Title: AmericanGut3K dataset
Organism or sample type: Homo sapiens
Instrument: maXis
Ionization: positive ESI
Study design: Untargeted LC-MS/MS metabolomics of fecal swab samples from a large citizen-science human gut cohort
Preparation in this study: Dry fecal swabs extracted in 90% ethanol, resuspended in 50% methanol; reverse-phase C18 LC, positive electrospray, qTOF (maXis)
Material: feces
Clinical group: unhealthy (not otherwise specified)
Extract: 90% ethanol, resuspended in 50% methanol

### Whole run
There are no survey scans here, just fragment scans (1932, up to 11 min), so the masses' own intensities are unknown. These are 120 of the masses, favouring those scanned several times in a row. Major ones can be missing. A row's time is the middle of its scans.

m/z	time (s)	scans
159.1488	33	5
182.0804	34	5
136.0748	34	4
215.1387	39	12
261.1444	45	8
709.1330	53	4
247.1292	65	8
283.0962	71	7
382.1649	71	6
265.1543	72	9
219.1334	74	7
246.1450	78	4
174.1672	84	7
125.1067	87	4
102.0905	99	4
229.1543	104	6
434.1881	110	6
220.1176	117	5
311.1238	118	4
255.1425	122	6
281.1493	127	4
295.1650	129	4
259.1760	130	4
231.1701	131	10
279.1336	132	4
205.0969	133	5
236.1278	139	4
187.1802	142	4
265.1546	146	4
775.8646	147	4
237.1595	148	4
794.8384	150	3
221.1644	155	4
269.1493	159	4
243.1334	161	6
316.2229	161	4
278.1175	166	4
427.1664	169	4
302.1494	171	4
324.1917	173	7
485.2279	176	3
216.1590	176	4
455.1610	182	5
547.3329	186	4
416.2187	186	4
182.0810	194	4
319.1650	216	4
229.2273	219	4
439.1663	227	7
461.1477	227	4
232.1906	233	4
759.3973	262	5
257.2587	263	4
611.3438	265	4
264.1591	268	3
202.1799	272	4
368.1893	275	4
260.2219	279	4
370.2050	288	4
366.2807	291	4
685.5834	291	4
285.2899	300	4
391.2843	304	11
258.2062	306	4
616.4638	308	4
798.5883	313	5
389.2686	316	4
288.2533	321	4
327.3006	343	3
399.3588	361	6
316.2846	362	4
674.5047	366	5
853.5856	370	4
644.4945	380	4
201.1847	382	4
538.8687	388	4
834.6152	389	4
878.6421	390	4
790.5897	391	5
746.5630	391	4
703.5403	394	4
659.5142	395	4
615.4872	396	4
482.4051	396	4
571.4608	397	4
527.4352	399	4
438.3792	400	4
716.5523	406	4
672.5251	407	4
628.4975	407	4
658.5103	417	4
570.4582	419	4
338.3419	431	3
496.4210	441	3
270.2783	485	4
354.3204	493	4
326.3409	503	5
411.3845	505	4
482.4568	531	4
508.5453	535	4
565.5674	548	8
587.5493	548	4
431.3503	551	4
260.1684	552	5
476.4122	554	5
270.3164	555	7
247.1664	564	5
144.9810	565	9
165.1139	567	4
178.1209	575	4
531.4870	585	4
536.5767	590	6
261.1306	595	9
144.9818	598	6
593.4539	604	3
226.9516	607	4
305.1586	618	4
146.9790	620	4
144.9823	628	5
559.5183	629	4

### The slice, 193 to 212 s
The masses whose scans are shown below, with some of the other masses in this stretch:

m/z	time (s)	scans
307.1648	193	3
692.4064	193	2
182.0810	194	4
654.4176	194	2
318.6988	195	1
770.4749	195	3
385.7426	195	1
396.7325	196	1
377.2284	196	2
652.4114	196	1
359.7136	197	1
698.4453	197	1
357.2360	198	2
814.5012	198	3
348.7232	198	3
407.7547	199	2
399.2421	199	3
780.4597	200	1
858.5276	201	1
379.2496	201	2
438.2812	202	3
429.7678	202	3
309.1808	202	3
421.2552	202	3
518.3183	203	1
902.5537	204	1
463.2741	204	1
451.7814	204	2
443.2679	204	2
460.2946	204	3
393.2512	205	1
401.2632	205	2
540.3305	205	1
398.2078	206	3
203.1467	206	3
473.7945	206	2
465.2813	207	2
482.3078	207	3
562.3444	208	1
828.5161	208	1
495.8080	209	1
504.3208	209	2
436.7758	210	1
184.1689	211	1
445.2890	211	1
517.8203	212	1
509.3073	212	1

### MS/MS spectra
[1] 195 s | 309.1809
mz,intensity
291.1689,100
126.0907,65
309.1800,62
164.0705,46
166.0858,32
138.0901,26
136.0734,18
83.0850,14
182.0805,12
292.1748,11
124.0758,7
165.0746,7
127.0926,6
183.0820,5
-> Ion formula C16H25N2O4+; adduct and structure open. (p = 0.94).
Annotated peaks:
  309.1800 C16H25N2O4+ (precursor)
  291.1689 C16H23N2O3+ (H2O lost)
  182.0805 C9H12NO3+
  166.0858 C9H12NO2+
  164.0705 C9H10NO2+
  138.0901 C8H12NO+
  126.0907 C7H12NO+
  124.0758 C7H10NO+
  83.0850 C6H11+

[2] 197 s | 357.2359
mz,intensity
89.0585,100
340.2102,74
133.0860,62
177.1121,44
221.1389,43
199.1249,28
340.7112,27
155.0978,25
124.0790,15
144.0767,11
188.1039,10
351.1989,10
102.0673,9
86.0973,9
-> Precursor loses NH3 to 340.2102. Low-mass fragments fit 133.0860 C6H13O3+, 89.0585 C4H9O2+. Candidate ion formulas, none certain: C18H33N2O5+ 0.68. Top candidate: [M+H]+ of C18H32N2O5. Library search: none.

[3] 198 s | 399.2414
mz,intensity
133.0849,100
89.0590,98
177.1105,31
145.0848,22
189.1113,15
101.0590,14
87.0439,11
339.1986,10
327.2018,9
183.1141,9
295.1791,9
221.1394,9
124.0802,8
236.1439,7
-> Low-mass fragments fit 89.0590 C4H9O2+, 87.0439 C4H7O2+. No formula scored well. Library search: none.

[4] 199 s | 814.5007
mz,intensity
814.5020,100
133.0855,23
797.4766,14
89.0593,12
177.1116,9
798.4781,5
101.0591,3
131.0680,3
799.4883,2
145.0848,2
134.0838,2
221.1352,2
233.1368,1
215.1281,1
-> Best ion formula, uncertain: C35H76NO19+. This scan alone may not settle the call. (p = 0.58).
Annotated peaks:
  814.5020 C35H76NO19+ (precursor)
  233.1368 C11H21O5+
  215.1281 C11H19O4+
  177.1116 C8H17O4+
  145.0848 C7H13O3+
  133.0855 C6H13O3+
  101.0591 C5H9O2+
  89.0593 C4H9O2+
Candidates for C35H72O19 [M+NH4]+, with the chance of each:
  OCCOCCOCCOCCOCC(COCCOCCOCCO)(COCCOCCOCCOCCO)COCCOCCOCCOCCO 0.20
  not listed 0.80

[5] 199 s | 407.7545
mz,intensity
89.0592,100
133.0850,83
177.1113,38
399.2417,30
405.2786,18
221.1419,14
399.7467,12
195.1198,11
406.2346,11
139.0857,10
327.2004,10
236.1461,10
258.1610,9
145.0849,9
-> Low-mass fragments fit 89.0592 C4H9O2+. No formula scored well. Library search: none.

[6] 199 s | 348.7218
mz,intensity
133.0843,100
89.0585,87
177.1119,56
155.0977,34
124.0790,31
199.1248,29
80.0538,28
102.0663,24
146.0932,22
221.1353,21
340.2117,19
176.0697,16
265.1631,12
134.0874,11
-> Low-mass fragments fit 89.0585 C4H9O2+. No formula scored well. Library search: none.

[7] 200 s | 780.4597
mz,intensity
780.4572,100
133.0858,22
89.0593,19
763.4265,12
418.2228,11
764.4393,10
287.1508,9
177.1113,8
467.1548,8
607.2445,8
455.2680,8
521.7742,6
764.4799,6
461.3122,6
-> Low-mass fragments fit 133.0858 C6H13O3+, 89.0593 C4H9O2+. No formula scored well. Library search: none.

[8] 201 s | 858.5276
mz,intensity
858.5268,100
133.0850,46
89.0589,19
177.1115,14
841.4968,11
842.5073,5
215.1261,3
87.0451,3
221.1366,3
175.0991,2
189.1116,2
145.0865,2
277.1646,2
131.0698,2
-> Precursor loses NH3 to 841.4968. Low-mass fragments fit 89.0589 C4H9O2+. No formula scored well. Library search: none.

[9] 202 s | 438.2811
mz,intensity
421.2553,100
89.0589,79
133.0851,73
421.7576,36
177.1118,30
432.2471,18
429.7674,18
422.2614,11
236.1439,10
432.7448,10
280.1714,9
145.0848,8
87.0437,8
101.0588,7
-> Precursor loses NH3 to 421.2553. Low-mass fragments fit 89.0589 C4H9O2+, 87.0437 C4H7O2+. Candidate ion formulas, none certain: C19H40N3O8+ 0.26. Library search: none.

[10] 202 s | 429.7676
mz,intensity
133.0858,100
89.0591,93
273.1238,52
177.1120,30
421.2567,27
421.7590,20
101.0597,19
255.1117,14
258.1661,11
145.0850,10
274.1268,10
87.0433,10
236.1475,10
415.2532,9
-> Low-mass fragments fit 133.0858 C6H13O3+, 101.0597 C5H9O2+, 89.0591 C4H9O2+, 87.0433 C4H7O2+. No formula scored well. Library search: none.

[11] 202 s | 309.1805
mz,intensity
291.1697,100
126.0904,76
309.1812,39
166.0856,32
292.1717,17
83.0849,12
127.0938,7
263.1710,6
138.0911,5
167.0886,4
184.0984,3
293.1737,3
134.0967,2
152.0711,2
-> Best ion formula, uncertain: C16H25N2O4+. This scan alone may not settle the call. (p = 0.88).
Annotated peaks:
  309.1812 C16H25N2O4+ (precursor)
  291.1697 C16H23N2O3+ (H2O lost)
  166.0856 C9H12NO2+
  138.0911 C8H12NO+
  126.0904 C7H12NO+
  83.0849 C6H11+

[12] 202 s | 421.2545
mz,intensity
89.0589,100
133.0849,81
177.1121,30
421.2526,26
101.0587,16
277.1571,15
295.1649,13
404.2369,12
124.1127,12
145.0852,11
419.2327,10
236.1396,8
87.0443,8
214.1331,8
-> Low-mass fragments fit 124.1127 C8H14N+, 89.0589 C4H9O2+, 87.0443 C4H7O2+. No formula scored well. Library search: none.

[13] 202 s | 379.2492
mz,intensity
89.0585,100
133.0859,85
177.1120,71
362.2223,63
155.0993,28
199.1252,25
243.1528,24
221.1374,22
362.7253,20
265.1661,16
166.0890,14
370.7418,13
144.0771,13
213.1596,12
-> Best ion formula, uncertain: C22H35O5+. This scan alone may not settle the call. (p = 0.68)

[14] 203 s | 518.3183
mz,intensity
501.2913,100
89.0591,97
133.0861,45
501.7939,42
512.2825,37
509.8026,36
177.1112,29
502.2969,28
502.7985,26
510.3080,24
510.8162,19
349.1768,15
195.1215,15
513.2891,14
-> Best ion formula, uncertain: C22H48NO12+. This scan alone may not settle the call.

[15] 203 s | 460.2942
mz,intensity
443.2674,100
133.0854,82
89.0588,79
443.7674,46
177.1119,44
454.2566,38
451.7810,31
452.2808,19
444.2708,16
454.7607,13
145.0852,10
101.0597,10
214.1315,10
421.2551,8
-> Precursor loses NH3 to 443.2674. Low-mass fragments fit 101.0597 C5H9O2+, 89.0588 C4H9O2+. No formula scored well. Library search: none.

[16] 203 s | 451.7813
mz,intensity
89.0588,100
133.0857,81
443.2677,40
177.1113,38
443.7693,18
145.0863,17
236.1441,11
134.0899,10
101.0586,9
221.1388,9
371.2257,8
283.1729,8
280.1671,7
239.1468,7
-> Low-mass fragments fit 145.0863 C7H13O3+, 133.0857 C6H13O3+, 89.0588 C4H9O2+. No formula scored well. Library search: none.

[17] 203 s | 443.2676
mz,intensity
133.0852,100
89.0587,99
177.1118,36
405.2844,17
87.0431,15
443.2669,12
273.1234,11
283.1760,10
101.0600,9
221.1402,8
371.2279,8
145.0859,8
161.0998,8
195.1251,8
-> Low-mass fragments fit 145.0859 C7H13O3+, 101.0600 C5H9O2+, 89.0587 C4H9O2+, 87.0431 C4H7O2+. No formula scored well. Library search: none.

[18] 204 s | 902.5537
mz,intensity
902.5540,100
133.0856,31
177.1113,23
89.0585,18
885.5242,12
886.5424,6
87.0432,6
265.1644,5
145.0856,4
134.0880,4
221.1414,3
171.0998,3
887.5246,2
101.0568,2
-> Precursor loses NH3 to 885.5242. Low-mass fragments fit 89.0585 C4H9O2+, 87.0432 C4H7O2+. No formula scored well. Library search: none.

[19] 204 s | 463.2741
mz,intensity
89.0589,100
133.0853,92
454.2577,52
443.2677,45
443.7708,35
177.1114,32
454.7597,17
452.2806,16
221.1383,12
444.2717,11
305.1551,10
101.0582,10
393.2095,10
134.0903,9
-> Precursor loses HF to 443.2677. Low-mass fragments fit 89.0589 C4H9O2+. No formula scored well. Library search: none.

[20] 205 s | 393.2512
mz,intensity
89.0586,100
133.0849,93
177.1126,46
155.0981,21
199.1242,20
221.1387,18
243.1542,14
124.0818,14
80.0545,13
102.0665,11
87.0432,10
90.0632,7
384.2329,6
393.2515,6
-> Low-mass fragments fit 89.0586 C4H9O2+, 87.0432 C4H7O2+. No formula scored well. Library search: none.

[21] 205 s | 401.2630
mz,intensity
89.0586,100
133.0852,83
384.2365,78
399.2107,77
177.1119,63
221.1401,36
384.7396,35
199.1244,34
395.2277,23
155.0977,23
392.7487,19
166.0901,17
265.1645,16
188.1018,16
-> Best ion formula, uncertain: C20H37N2O6+. This scan alone may not settle the call. (p = 0.57).
Annotated peaks:
  384.2365 C20H34NO6+ (NH3 lost)
  265.1645 C12H25O6+
  221.1401 C13H19NO2+•
  177.1119 C8H17O4+
  133.0852 C6H13O3+
  89.0586 C4H9O2+

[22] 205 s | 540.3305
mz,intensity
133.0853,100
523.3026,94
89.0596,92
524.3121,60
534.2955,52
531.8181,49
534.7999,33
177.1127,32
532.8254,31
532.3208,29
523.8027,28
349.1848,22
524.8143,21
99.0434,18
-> Precursor loses NH3 to 523.3026. Low-mass fragments fit 89.0596 C4H9O2+. No formula scored well. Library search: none.

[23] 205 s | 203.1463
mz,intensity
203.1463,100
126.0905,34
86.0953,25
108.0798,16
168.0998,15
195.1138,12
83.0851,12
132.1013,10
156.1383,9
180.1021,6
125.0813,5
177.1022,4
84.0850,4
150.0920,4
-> Low-mass fragments fit 83.0851 C6H11+. No formula scored well. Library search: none.

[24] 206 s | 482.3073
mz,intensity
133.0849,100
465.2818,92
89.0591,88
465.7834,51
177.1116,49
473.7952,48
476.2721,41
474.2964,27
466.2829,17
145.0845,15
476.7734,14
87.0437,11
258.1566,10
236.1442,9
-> Precursor loses NH3 to 465.2818. Low-mass fragments fit 89.0591 C4H9O2+, 87.0437 C4H7O2+. Candidate ion formulas, none certain: C24H45NNaO7+ 0.17. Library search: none.

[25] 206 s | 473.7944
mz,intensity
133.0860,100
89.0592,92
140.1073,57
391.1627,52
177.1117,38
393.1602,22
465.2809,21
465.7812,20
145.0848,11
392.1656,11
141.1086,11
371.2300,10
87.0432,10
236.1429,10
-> Low-mass fragments fit 140.1073 C8H14NO+, 133.0860 C6H13O3+, 89.0592 C4H9O2+, 87.0432 C4H7O2+. No formula scored well. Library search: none.

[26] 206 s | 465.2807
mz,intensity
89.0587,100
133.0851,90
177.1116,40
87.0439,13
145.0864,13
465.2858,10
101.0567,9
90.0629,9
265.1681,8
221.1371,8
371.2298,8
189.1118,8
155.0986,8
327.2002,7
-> Low-mass fragments fit 89.0587 C4H9O2+, 87.0439 C4H7O2+. No formula scored well. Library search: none.

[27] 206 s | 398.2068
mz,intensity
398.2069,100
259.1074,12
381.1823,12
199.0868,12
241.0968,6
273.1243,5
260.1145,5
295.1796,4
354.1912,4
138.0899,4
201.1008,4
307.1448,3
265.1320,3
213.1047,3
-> Likely formula C22H27N3O4 ([M+H]+, ion C22H28N3O4+). (p = 0.86).
Annotated peaks:
  398.2069 C22H28N3O4+ (precursor)
  354.1912 C21H26N2O3+•
  307.1448 C19H19N2O2+ (C3H9NO2 lost)
  295.1796 C19H23N2O+
  265.1320 C17H17N2O+
  260.1145 C14H16N2O3+•
  259.1074 C14H15N2O3+
  241.0968 C14H13N2O2+
  201.1008 C12H13N2O+
  199.0868 C12H11N2O+

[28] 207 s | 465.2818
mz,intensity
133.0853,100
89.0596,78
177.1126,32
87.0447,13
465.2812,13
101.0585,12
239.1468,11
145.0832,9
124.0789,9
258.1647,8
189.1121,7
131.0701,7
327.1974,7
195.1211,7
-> Low-mass fragments fit 131.0701 C6H11O3+, 89.0596 C4H9O2+, 87.0447 C4H7O2+. No formula scored well. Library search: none.

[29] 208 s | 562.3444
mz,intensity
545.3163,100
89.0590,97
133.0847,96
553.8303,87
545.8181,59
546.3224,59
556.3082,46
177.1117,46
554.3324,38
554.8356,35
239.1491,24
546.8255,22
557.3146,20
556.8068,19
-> Likely formula C24H48O13 ([M+NH4]+, ion C24H52NO13+). This scan alone may not settle the call. (p = 0.85).
Annotated peaks:
  545.3163 C24H49O13+ (NH3 lost)
  239.1491 C10H23O6+
  177.1117 C8H17O4+
  133.0847 C6H13O3+
  89.0590 C4H9O2+
Candidates for C24H48O13 [M+NH4]+, with the chance of each:
  CC(=O)OCCOCCOCCOCCOCCOCCOCCOCCOCCOCCOCCO (in silico) 0.17
  not listed 0.83

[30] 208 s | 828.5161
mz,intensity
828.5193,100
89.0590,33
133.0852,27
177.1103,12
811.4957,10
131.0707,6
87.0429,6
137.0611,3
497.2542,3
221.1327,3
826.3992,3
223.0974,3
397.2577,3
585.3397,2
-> Tentatively OCCOCCOCCOCCOCCOCCOCCOCCOCCOCCOCCOCCOCCOCCOCCOCCOCCOCCO (C36H74O19, [M+NH4]+). (p = 0.59). Likely class: Organooxygen compounds.
Annotated peaks:
  828.5193 C36H78NO19+ (precursor)
  397.2577 C22H37O6+
  221.1327 C17H17+
  133.0852 C6H13O3+
  131.0707 C6H11O3+
  89.0590 C4H9O2+
  87.0429 C4H7O2+
Candidates for C36H74O19 [M+NH4]+, with the chance of each:
  OCCOCCOCCOCCOCCOCCOCCOCCOCCOCCOCCOCCOCCOCCOCCOCCOCCOCCO 0.59
  not listed 0.41

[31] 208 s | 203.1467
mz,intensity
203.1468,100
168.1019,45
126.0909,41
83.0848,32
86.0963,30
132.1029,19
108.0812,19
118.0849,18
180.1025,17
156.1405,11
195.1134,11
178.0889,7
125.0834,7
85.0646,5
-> Best ion formula, uncertain: C10H20NO3+. What was isolated is the M+1 isotope of that ion. (p = 0.81)

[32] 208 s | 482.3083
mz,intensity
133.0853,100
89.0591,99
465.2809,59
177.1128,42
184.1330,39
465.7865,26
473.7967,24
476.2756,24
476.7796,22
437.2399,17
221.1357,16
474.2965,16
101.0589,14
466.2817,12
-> Precursor loses NH3 to 465.2809. Low-mass fragments fit 89.0591 C4H9O2+. No formula scored well. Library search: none.

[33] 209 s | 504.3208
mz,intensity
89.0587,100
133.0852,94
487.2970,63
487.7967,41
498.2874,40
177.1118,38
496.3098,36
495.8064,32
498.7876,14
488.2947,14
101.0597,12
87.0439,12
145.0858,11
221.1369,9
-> Low-mass fragments fit 145.0858 C7H13O3+, 101.0597 C5H9O2+, 89.0587 C4H9O2+, 87.0439 C4H7O2+. No formula scored well. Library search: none.

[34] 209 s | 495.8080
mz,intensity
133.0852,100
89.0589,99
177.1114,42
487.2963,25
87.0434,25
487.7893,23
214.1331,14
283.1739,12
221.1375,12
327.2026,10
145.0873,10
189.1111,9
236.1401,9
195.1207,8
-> Low-mass fragments fit 89.0589 C4H9O2+, 87.0434 C4H7O2+. No formula scored well. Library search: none.

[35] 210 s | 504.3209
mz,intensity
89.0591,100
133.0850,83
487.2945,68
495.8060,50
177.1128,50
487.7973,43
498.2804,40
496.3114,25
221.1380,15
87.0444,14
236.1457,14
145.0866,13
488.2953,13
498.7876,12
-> Precursor loses NH3 to 487.2945. Low-mass fragments fit 89.0591 C4H9O2+, 87.0444 C4H7O2+. No formula scored well. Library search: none.

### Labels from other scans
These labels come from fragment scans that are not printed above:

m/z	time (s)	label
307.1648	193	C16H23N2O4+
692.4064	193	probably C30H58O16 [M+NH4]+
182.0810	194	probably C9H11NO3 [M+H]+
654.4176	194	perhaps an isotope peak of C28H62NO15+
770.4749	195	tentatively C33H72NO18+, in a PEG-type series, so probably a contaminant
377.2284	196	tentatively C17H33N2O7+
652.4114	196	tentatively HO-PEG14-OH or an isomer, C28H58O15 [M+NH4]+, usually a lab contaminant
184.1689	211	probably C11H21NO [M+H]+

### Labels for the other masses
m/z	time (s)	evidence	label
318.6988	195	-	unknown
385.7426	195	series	probably an ethoxylated polymer, one of a series with steps of C2H4O
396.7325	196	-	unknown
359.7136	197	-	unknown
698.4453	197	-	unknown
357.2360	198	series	probably an ethoxylated polymer, one of a series with steps of C2H4O
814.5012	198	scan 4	tentatively C35H76NO19+, in a PEG-type series, so probably a contaminant
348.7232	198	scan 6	unknown
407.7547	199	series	probably an ethoxylated polymer, one of a series with steps of C2H4O
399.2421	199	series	probably an ethoxylated polymer, one of a series with steps of C2H4O
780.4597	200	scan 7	unknown
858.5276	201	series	probably an ethoxylated polymer, one of a series with steps of C2H4O
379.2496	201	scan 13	tentatively C22H35O5+
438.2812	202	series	probably an ethoxylated polymer, one of a series with steps of C2H4O
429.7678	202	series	probably an ethoxylated polymer, one of a series with steps of C2H4O
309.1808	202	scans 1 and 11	C16H25N2O4+
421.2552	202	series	probably an ethoxylated polymer, one of a series with steps of C2H4O
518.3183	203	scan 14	tentatively C22H48NO12+, in a PEG-type series, so probably a contaminant
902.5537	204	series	probably an ethoxylated polymer, one of a series with steps of C2H4O
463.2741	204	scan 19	unknown
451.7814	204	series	probably an ethoxylated polymer, one of a series with steps of C2H4O
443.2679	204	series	probably an ethoxylated polymer, one of a series with steps of C2H4O
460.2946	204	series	probably an ethoxylated polymer, one of a series with steps of C2H4O
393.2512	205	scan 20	unknown
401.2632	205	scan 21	tentatively C20H37N2O6+
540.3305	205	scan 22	unknown
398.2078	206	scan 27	probably C22H27N3O4 [M+H]+
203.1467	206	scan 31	perhaps an isotope peak of C10H20NO3+
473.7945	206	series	probably an ethoxylated polymer, one of a series with steps of C2H4O
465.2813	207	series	probably an ethoxylated polymer, one of a series with steps of C2H4O
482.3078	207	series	probably an ethoxylated polymer, one of a series with steps of C2H4O
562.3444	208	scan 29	probably C24H48O13 [M+NH4]+, in a PEG-type series, so probably a contaminant
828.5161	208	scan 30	tentatively OCCOCCOCCOCCOCCOCCOCCOCCOCCOCCOCCOCCOCCOCCOCCOCCOCCOCCO, C36H74O19 [M+NH4]+, usually a lab contaminant
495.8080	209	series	probably an ethoxylated polymer, one of a series with steps of C2H4O
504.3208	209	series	probably an ethoxylated polymer, one of a series with steps of C2H4O
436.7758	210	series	probably an ethoxylated polymer, one of a series with steps of C2H4O
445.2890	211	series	probably an ethoxylated polymer, one of a series with steps of C2H4O
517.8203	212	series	probably an ethoxylated polymer, one of a series with steps of C2H4O
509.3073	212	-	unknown